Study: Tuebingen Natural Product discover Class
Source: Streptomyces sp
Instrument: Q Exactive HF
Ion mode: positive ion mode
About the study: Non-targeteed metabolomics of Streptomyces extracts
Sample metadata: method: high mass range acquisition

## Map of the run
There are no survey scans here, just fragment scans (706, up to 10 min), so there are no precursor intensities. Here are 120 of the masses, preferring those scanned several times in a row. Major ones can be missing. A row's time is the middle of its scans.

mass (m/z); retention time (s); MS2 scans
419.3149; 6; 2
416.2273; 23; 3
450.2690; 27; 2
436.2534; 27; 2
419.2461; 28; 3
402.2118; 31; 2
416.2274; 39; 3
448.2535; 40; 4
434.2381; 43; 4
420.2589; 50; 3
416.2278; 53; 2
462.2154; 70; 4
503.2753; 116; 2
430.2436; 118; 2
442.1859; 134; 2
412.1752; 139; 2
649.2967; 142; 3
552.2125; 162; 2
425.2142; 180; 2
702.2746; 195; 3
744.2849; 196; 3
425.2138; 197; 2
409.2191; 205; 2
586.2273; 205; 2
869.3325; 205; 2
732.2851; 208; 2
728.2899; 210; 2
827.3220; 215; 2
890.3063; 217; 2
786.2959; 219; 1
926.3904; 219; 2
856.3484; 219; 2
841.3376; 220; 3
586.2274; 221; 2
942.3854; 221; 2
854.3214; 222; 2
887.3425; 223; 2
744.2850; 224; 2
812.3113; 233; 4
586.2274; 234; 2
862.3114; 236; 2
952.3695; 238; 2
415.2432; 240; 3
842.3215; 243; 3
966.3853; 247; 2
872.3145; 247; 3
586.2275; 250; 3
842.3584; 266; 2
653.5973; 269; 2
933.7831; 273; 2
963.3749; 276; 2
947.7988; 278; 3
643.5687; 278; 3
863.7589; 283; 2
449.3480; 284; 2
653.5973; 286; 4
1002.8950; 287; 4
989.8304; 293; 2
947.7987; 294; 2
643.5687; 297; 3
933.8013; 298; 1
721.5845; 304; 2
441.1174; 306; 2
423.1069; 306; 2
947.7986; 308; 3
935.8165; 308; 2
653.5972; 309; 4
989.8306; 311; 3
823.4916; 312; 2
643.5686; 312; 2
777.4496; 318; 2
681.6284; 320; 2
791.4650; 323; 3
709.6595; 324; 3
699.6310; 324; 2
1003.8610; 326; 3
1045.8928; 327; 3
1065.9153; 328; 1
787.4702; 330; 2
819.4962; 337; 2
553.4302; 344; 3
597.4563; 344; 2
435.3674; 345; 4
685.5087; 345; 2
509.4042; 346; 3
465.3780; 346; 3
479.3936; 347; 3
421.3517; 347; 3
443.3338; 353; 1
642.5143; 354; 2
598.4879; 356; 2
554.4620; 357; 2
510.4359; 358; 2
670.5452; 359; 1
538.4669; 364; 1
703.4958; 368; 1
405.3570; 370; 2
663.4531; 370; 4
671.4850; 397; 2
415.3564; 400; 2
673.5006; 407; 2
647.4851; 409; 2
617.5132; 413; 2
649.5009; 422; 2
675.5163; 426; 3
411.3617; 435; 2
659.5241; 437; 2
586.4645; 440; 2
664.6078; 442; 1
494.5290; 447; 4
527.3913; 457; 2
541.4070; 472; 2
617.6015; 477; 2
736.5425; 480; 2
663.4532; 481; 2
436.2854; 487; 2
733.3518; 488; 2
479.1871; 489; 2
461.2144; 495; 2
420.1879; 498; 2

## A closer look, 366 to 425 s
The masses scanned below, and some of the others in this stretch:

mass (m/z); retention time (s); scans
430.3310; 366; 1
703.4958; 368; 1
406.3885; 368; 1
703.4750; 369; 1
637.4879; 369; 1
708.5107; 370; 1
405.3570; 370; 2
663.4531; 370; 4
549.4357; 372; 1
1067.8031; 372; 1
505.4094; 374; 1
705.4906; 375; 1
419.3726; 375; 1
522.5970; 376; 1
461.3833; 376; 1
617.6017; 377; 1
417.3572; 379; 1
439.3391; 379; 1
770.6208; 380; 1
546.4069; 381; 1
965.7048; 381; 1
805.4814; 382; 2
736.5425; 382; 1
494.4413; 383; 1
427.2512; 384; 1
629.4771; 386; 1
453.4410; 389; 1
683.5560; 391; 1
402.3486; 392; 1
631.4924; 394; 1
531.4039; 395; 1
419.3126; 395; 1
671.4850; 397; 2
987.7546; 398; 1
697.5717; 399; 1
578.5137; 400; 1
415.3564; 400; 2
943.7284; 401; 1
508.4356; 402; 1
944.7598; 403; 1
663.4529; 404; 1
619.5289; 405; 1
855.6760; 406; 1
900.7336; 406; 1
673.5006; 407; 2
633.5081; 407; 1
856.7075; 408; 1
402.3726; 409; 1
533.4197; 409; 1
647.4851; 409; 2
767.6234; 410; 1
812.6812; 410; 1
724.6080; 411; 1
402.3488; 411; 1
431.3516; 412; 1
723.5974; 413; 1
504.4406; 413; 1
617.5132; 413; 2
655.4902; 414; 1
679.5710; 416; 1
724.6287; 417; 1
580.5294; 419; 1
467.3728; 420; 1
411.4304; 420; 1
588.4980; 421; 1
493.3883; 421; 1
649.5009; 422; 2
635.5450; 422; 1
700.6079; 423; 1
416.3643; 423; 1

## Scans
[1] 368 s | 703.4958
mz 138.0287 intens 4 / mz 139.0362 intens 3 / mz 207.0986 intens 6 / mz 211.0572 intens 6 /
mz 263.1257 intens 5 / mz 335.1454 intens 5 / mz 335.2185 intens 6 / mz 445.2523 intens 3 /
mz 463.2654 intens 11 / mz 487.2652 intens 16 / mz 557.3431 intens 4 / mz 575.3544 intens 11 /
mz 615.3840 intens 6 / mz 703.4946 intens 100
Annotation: Unassigned.

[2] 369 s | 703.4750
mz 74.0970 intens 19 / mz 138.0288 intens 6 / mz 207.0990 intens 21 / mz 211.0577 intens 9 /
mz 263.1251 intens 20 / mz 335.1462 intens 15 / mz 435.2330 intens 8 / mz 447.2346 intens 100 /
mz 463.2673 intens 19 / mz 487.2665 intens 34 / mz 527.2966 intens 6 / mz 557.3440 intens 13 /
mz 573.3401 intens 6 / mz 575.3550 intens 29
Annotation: Fragments with one fitting formula: 74.0970 C4H12N+.

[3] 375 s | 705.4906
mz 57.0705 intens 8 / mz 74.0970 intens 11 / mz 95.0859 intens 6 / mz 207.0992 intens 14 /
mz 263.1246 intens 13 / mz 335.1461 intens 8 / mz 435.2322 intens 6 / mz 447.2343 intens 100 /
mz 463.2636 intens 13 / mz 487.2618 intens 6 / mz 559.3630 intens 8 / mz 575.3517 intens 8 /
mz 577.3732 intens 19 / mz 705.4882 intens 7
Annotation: Fragments with one fitting formula: 95.0859 C7H11+, 74.0970 C4H12N+.

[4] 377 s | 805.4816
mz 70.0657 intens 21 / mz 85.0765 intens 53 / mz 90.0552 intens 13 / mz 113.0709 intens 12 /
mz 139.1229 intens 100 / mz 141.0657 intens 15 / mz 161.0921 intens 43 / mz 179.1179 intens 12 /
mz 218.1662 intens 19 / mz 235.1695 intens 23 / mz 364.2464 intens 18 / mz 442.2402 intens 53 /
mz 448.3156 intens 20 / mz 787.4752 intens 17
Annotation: Ion C39H65N8O10+, likely [M+H]+ of C39H64N8O10; structure open. Confidence 0.75.
Fragment ions:
  70.0657 C4H8N+
  85.0765 C4H9N2+
  90.0552 C3H8NO2+
  113.0709 C5H9N2O+
  139.1229 C8H15N2+
  141.0657 C6H9N2O2+
  161.0921 C6H13N2O3+
  179.1179 C10H15N2O+
  218.1662 C13H20N3+
  235.1695 C15H23O2+
  364.2464 C17H30N7O2+

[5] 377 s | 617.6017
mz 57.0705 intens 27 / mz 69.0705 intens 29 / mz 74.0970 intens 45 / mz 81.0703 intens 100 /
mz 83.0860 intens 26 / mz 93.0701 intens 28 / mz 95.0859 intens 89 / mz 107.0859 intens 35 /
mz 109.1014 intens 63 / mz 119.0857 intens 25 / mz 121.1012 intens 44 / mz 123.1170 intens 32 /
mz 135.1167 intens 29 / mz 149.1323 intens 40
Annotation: Fragments with one fitting formula: 149.1323 C11H17+, 135.1167 C10H15+, 123.1170 C9H15+, 121.1012 C9H13+, 119.0857 C9H11+, 109.1014 C8H13+, 107.0859 C8H11+, 95.0859 C7H11+, 93.0701 C7H9+, 83.0860 C6H11+, 81.0703 C6H9+.

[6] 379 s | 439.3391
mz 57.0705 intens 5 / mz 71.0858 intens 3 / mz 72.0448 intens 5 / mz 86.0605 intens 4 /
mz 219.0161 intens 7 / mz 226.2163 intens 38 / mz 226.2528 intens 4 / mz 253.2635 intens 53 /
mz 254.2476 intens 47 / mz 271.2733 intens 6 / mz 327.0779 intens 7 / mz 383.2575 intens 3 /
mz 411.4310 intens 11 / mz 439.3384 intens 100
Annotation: Ion formula probably C24H48NaO5+. Another ion of the same compound would help confirm this.

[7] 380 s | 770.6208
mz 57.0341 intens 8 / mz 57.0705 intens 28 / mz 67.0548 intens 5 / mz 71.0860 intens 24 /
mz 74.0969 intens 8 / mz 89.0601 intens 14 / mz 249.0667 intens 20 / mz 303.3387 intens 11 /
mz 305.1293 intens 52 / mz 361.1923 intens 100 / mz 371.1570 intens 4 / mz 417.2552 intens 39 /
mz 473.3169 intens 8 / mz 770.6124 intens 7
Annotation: Fragments with one fitting formula: 89.0601 C4H9O2+, 74.0969 C4H12N+, 71.0860 C5H11+.

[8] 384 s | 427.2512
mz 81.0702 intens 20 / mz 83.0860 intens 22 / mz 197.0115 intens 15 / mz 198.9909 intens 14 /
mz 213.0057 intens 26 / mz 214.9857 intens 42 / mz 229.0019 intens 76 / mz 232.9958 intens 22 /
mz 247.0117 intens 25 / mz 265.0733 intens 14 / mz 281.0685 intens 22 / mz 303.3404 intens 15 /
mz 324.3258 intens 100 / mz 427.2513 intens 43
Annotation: Fragments with one fitting formula: 83.0860 C6H11+, 81.0702 C6H9+.

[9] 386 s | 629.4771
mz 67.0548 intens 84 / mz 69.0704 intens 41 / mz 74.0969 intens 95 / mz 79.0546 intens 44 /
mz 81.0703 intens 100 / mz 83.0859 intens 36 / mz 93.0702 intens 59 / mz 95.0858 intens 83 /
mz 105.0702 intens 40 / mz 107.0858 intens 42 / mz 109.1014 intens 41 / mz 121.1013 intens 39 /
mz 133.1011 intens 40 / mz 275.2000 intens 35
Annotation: Fragments with one fitting formula: 133.1011 C10H13+, 121.1013 C9H13+, 109.1014 C8H13+, 107.0858 C8H11+, 105.0702 C8H9+, 95.0858 C7H11+, 93.0702 C7H9+, 83.0859 C6H11+, 81.0703 C6H9+, 79.0546 C6H7+, 74.0969 C4H12N+, 69.0704 C5H9+.

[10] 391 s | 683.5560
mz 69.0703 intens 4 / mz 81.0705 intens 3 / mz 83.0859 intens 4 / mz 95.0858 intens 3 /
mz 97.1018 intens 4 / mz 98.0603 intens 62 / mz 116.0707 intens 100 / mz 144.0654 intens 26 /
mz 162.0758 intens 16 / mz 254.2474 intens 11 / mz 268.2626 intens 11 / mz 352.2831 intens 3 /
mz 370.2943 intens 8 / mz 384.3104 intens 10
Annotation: Ion formula probably C39H75N2O7+. Confidence 0.65.
Ranked candidates for C39H74N2O7 [M+H]+:
  CC(C)CCCCCCCCCCCC(O)CC(=O)NC(CCCC(=O)O)C(=O)OC(CCCCCCCCCCC(C)C)CC(N)=O, p=12%
  CC(C)CCCCCCCCCCCC(CC(N)=O)OC(=O)C(CCCC(=O)O)NC(=O)CC(O)CCCCCCCCCCC(C)C, p=7%
  other, p=81%
Fragment ions:
  69.0703 C5H9+
  83.0859 C6H11+
  98.0603 C5H8NO+
  116.0707 C5H10NO2+
  144.0654 C6H10NO3+
  162.0758 C6H12NO4+
  254.2474 C16H32NO+
  384.3104 C22H42NO4+

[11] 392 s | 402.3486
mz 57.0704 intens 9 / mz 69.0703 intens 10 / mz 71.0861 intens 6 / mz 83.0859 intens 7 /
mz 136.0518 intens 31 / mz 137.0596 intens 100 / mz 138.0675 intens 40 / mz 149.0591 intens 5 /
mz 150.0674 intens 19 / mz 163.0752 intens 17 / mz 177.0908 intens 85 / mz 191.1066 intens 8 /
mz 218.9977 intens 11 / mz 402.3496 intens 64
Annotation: Fragments with one fitting formula: 83.0859 C6H11+, 69.0703 C5H9+, 57.0704 C4H9+.

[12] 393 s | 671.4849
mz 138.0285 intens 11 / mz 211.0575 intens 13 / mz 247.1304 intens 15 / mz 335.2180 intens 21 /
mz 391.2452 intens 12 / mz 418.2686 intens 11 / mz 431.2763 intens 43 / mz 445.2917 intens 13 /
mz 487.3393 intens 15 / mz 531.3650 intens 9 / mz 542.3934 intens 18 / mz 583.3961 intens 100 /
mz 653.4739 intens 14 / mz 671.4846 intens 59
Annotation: Ion formula probably C39H68NaO7+. This spectrum alone may not be enough to confirm it. Confidence 0.57.
Fragment ions:
  211.0575 C8H12NaO5+
  247.1304 C13H20NaO3+
  391.2452 C21H36NaO5+
  418.2686 C23H39NaO5+•
  431.2763 C24H40NaO5+
  487.3393 C28H48NaO5+
  531.3650 C30H52NaO6+
  542.3934 C32H55NaO5+•
  583.3961 C34H56NaO6+
  671.4846 precursor

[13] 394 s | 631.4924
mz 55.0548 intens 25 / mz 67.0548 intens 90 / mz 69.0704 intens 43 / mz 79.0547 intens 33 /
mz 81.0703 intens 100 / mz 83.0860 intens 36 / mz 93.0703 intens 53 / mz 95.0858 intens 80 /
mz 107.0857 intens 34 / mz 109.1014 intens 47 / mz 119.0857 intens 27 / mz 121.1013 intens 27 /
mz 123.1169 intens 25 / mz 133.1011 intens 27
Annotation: Ion formula probably C39H67O6+.
Fragment ions:
  55.0548 C4H7+
  67.0548 C5H7+
  69.0704 C5H9+
  79.0547 C6H7+
  81.0703 C6H9+
  83.0860 C6H11+
  93.0703 C7H9+
  95.0858 C7H11+
  107.0857 C8H11+
  109.1014 C8H13+
  119.0857 C9H11+
  121.1013 C9H13+
  123.1169 C9H15+
  133.1011 C10H13+

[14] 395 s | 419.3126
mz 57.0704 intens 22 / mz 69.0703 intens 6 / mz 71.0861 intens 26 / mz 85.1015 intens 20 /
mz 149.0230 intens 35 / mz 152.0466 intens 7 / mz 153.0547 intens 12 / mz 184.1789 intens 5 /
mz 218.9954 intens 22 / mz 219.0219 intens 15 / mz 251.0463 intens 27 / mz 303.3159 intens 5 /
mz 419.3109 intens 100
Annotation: Fragments with one fitting formula: 153.0547 C8H9O3+, 85.1015 C6H13+, 69.0703 C5H9+.

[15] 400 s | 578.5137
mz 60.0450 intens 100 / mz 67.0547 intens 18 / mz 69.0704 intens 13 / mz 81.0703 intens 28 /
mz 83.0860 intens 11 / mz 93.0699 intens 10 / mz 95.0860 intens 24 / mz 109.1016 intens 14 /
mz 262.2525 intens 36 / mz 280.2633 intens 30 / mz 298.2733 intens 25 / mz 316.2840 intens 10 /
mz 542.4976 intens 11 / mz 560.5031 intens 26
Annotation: Ion C36H68NO4+, likely [M+H]+ of C36H67NO4; structure open. Confidence 0.77.
Fragment ions:
  60.0450 C2H6NO+
  67.0547 C5H7+
  69.0704 C5H9+
  81.0703 C6H9+
  83.0860 C6H11+
  93.0699 C7H9+
  95.0860 C7H11+
  109.1016 C8H13+
  262.2525 C18H32N+
  280.2633 C18H34NO+
  560.5031 C36H66NO3+

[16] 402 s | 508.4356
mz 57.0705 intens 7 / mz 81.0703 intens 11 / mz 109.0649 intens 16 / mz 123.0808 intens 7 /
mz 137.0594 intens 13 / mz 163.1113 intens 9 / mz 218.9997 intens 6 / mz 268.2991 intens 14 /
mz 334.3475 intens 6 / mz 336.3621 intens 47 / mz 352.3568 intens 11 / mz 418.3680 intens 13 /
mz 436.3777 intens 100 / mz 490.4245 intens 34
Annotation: Ion formula C31H58NO4+; adduct and structure open.

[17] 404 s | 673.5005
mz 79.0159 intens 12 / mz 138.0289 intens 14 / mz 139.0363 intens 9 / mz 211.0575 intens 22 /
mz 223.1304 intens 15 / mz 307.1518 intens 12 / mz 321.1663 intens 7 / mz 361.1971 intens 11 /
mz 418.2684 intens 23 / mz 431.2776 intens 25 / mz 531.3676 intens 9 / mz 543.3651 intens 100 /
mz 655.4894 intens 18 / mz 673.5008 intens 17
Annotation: Ion formula probably C39H70NaO7+.
Fragment ions:
  79.0159 C3H4NaO+
  139.0363 C5H8NaO3+
  211.0575 C8H12NaO5+
  223.1304 C11H20NaO3+
  307.1518 C15H24NaO5+
  418.2684 C23H39NaO5+•
  431.2776 C24H40NaO5+
  531.3676 C30H52NaO6+
  543.3651 C31H52NaO6+
  673.5008 precursor

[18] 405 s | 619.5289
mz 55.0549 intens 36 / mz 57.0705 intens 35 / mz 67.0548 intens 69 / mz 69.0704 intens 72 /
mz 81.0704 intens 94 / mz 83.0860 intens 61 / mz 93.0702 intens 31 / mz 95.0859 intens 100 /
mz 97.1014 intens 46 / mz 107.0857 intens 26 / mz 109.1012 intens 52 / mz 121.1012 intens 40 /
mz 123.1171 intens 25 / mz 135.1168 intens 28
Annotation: Ion C39H71O5+, likely [M+H]+ of C39H70O5; structure open. Confidence 0.82.
Fragment ions:
  55.0549 C4H7+
  57.0705 C4H9+
  67.0548 C5H7+
  69.0704 C5H9+
  81.0704 C6H9+
  83.0860 C6H11+
  93.0702 C7H9+
  95.0859 C7H11+
  97.1014 C7H13+
  107.0857 C8H11+
  109.1012 C8H13+
  121.1012 C9H13+
  123.1171 C9H15+
  135.1168 C10H15+

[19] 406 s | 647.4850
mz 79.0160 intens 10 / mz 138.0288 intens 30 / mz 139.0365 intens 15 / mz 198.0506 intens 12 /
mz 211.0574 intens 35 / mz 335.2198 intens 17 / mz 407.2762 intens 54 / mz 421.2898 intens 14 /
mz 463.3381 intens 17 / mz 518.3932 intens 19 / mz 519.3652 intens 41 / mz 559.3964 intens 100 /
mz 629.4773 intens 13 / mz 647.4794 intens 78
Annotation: Candidate ion formulas, none certain: C37H68NaO7+, score 0.43. Mass differences fit H2O to 629.4773.

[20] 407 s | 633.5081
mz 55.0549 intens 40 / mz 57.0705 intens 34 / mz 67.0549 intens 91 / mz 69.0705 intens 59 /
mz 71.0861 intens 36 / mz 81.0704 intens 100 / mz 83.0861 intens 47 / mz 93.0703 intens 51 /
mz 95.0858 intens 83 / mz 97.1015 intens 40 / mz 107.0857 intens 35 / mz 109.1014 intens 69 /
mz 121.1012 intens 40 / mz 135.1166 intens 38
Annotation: Ion formula probably C39H69O6+.
Fragment ions:
  55.0549 C4H7+
  57.0705 C4H9+
  67.0549 C5H7+
  69.0705 C5H9+
  71.0861 C5H11+
  81.0704 C6H9+
  83.0861 C6H11+
  93.0703 C7H9+
  95.0858 C7H11+
  97.1015 C7H13+
  107.0857 C8H11+
  109.1014 C8H13+
  121.1012 C9H13+
  135.1166 C10H15+

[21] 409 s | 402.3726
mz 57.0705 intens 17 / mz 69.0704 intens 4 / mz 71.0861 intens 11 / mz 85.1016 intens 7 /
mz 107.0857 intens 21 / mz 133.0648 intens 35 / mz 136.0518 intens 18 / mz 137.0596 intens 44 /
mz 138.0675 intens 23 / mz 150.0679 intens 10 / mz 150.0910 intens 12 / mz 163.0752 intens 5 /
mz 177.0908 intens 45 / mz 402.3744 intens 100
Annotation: Ion C27H48NO+, likely [M+H]+ of C27H47NO; structure open.

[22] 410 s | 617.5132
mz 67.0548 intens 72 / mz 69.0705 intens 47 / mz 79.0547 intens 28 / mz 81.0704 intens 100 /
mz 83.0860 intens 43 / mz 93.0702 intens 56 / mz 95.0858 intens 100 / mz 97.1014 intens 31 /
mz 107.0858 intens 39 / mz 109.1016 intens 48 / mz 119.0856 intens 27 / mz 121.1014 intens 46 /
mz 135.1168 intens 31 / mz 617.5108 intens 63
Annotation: Fragments with one fitting formula: 135.1168 C10H15+, 121.1014 C9H13+, 119.0856 C9H11+, 109.1016 C8H13+, 107.0858 C8H11+, 97.1014 C7H13+, 95.0858 C7H11+, 93.0702 C7H9+, 83.0860 C6H11+, 81.0704 C6H9+, 79.0547 C6H7+.

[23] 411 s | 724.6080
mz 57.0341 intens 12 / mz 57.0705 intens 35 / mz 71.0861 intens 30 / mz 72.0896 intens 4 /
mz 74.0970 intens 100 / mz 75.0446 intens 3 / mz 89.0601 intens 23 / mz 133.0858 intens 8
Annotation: Fragments with one fitting formula: 133.0858 C6H13O3+, 89.0601 C4H9O2+, 74.0970 C4H12N+, 71.0861 C5H11+. Commonly read as 89.0601 (polyethylene glycol unit), though other structures fit.

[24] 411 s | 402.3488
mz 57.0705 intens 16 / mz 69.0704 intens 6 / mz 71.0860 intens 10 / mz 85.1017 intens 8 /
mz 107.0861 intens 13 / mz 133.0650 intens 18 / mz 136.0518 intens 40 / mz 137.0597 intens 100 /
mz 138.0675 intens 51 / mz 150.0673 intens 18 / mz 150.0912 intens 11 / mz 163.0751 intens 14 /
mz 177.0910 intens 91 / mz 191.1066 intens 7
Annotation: Fragments with one fitting formula: 150.0912 C9H12NO+, 107.0861 C8H11+, 85.1017 C6H13+, 71.0860 C5H11+, 69.0704 C5H9+.

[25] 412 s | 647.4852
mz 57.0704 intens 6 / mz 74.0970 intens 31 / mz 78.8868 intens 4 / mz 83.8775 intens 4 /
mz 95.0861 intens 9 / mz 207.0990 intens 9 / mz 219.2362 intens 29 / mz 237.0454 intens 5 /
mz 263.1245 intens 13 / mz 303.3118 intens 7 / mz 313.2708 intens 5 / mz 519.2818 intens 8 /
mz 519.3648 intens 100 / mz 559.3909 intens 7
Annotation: Fragments with one fitting formula: 95.0861 C7H11+, 74.0970 C4H12N+, 57.0704 C4H9+.

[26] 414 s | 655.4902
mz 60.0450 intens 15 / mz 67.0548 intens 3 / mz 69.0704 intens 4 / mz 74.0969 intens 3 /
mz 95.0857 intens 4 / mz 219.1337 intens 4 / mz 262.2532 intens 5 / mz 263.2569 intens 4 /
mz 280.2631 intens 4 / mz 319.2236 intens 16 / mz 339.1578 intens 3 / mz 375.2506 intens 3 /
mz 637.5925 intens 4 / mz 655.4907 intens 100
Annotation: Ion formula probably C39H68NaO6+. Another ion of the same compound would help confirm this.

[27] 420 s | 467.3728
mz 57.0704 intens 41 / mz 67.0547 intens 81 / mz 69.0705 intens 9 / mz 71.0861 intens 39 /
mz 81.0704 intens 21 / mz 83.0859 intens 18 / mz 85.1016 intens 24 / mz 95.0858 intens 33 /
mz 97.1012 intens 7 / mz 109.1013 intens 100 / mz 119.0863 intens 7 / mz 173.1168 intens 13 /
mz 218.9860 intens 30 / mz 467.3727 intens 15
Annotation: Ion formula probably C28H51O5+. Confidence 0.81.
Fragment ions:
  57.0704 C4H9+
  67.0547 C5H7+
  69.0705 C5H9+
  71.0861 C5H11+
  81.0704 C6H9+
  83.0859 C6H11+
  85.1016 C6H13+
  95.0858 C7H11+
  97.1012 C7H13+
  109.1013 C8H13+
  119.0863 C9H11+
  173.1168 C9H17O3+
  467.3727 precursor

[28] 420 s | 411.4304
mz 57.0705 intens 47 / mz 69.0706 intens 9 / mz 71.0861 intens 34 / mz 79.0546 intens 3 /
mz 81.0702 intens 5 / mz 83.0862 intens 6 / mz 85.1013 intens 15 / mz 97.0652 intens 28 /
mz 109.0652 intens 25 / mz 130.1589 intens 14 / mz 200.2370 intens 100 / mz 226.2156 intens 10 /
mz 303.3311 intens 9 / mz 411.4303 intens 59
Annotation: Ion C26H55N2O+, likely [M+H]+ of C26H54N2O; structure open. Confidence 0.89.
Fragment ions:
  57.0705 C4H9+
  69.0706 C5H9+
  71.0861 C5H11+
  81.0702 C6H9+
  83.0862 C6H11+
  85.1013 C6H13+
  97.0652 C6H9O+
  109.0652 C7H9O+
  130.1589 C8H20N+
  200.2370 C13H30N+
  411.4303 precursor

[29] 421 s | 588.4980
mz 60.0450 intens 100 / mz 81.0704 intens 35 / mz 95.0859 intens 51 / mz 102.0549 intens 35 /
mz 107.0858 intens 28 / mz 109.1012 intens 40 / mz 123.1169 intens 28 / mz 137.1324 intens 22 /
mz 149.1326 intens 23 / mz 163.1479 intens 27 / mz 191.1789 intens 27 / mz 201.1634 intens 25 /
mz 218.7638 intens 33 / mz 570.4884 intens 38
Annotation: Ion C37H66NO4+, likely [M+H]+ of C37H65NO4; structure open. Confidence 0.85. Class: Prenol lipids.
Ranked candidates for C37H65NO4 [M+H]+:
  CC(=O)NCC(O)C(O)C(O)CCC(C)C1CCC2(C)C1CCC1(C)C2CCC2C3(C)CCCC(C)(C)C3CCC21C (in silico), p=15%
  CC(=O)OC(CN)C(O)C(O)CCC(C)C1CCC2(C)C1CCC1(C)C2CCC2C3(C)CCCC(C)(C)C3CCC21C, p=7%
  other, p=78%
Fragment ions:
  60.0450 C2H6NO+
  81.0704 C6H9+
  95.0859 C7H11+
  102.0549 C4H8NO2+
  107.0858 C8H11+
  109.1012 C8H13+
  123.1169 C9H15+
  137.1324 C10H17+
  149.1326 C11H17+
  163.1479 C12H19+
  191.1789 C14H23+
  201.1634 C15H21+
  570.4884 C37H64NO3+

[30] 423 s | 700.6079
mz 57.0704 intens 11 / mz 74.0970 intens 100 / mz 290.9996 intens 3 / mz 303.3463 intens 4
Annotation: Ion formula probably C41H82NO7+. Confidence 0.62.
Fragment ions:
  57.0704 C4H9+
  74.0970 C4H12N+

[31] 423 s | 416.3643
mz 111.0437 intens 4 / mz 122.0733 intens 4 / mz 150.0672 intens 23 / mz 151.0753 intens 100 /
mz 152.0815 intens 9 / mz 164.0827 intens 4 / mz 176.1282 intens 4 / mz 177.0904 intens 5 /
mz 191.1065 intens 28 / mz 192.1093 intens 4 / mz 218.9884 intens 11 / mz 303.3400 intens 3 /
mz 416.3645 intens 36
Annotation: Candidate ion formulas, none certain: C24H51NO2P+, score 0.10.

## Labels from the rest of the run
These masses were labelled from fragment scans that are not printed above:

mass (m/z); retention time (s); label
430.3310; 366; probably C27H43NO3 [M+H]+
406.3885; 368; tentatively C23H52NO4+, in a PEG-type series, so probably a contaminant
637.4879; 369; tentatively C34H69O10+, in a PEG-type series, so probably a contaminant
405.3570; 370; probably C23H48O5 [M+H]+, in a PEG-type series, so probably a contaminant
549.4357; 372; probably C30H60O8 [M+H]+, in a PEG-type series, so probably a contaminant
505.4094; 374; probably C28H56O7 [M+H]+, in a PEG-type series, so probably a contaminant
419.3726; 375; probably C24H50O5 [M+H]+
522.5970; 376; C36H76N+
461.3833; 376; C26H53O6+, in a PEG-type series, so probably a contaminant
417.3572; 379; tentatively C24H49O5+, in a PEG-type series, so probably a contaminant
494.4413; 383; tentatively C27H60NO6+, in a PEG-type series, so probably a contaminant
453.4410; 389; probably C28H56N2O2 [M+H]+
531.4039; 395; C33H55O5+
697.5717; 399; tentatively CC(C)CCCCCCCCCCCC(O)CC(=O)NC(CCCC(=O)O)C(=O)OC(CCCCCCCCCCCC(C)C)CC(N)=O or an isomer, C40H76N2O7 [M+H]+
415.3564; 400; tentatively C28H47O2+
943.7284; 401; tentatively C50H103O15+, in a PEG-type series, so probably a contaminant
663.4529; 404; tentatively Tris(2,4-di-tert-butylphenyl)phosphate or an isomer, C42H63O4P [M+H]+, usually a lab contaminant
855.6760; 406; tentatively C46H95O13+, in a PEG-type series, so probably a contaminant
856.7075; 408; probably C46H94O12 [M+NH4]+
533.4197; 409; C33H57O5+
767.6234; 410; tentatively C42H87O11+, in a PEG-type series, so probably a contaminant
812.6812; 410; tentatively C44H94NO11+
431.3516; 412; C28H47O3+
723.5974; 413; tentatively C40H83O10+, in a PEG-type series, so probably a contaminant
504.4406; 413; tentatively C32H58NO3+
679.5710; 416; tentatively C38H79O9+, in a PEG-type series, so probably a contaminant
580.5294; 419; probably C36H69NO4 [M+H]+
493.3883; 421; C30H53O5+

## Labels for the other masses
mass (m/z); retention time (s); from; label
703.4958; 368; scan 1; unknown
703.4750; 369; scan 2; unknown
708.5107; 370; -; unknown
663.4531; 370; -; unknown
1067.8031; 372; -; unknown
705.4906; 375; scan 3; unknown
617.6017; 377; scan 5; unknown
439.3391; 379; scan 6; tentatively C24H48NaO5+
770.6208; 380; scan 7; unknown
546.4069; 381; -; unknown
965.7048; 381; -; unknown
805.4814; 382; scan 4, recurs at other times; probably C39H64N8O10 [M+H]+ (perhaps background, or a peak's tail)
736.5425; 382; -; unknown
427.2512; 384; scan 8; unknown
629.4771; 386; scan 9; unknown
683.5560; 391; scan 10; tentatively C39H75N2O7+
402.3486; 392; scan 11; unknown
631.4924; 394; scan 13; tentatively C39H67O6+
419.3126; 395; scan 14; unknown
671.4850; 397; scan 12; tentatively C39H68NaO7+
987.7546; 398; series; likely a PEG-type polymer or detergent, one of a series with steps of C2H4O
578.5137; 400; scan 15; probably C36H67NO4 [M+H]+
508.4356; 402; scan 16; probably C31H58NO4+
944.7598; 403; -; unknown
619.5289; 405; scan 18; probably C39H70O5 [M+H]+
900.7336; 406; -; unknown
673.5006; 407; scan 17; tentatively C39H70NaO7+
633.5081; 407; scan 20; tentatively C39H69O6+
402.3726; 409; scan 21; probably C27H47NO [M+H]+
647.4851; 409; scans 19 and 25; unknown
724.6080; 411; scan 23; unknown
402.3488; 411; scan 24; unknown
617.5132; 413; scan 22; unknown
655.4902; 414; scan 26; tentatively C39H68NaO6+
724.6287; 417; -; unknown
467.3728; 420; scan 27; tentatively C28H51O5+
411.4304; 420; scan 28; probably C26H54N2O [M+H]+
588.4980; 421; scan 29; probably C37H65NO4 [M+H]+
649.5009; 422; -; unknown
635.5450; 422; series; likely a PEG-type polymer or detergent, one of a series with steps of C2H4O
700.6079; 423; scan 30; tentatively C41H82NO7+
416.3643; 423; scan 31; unknown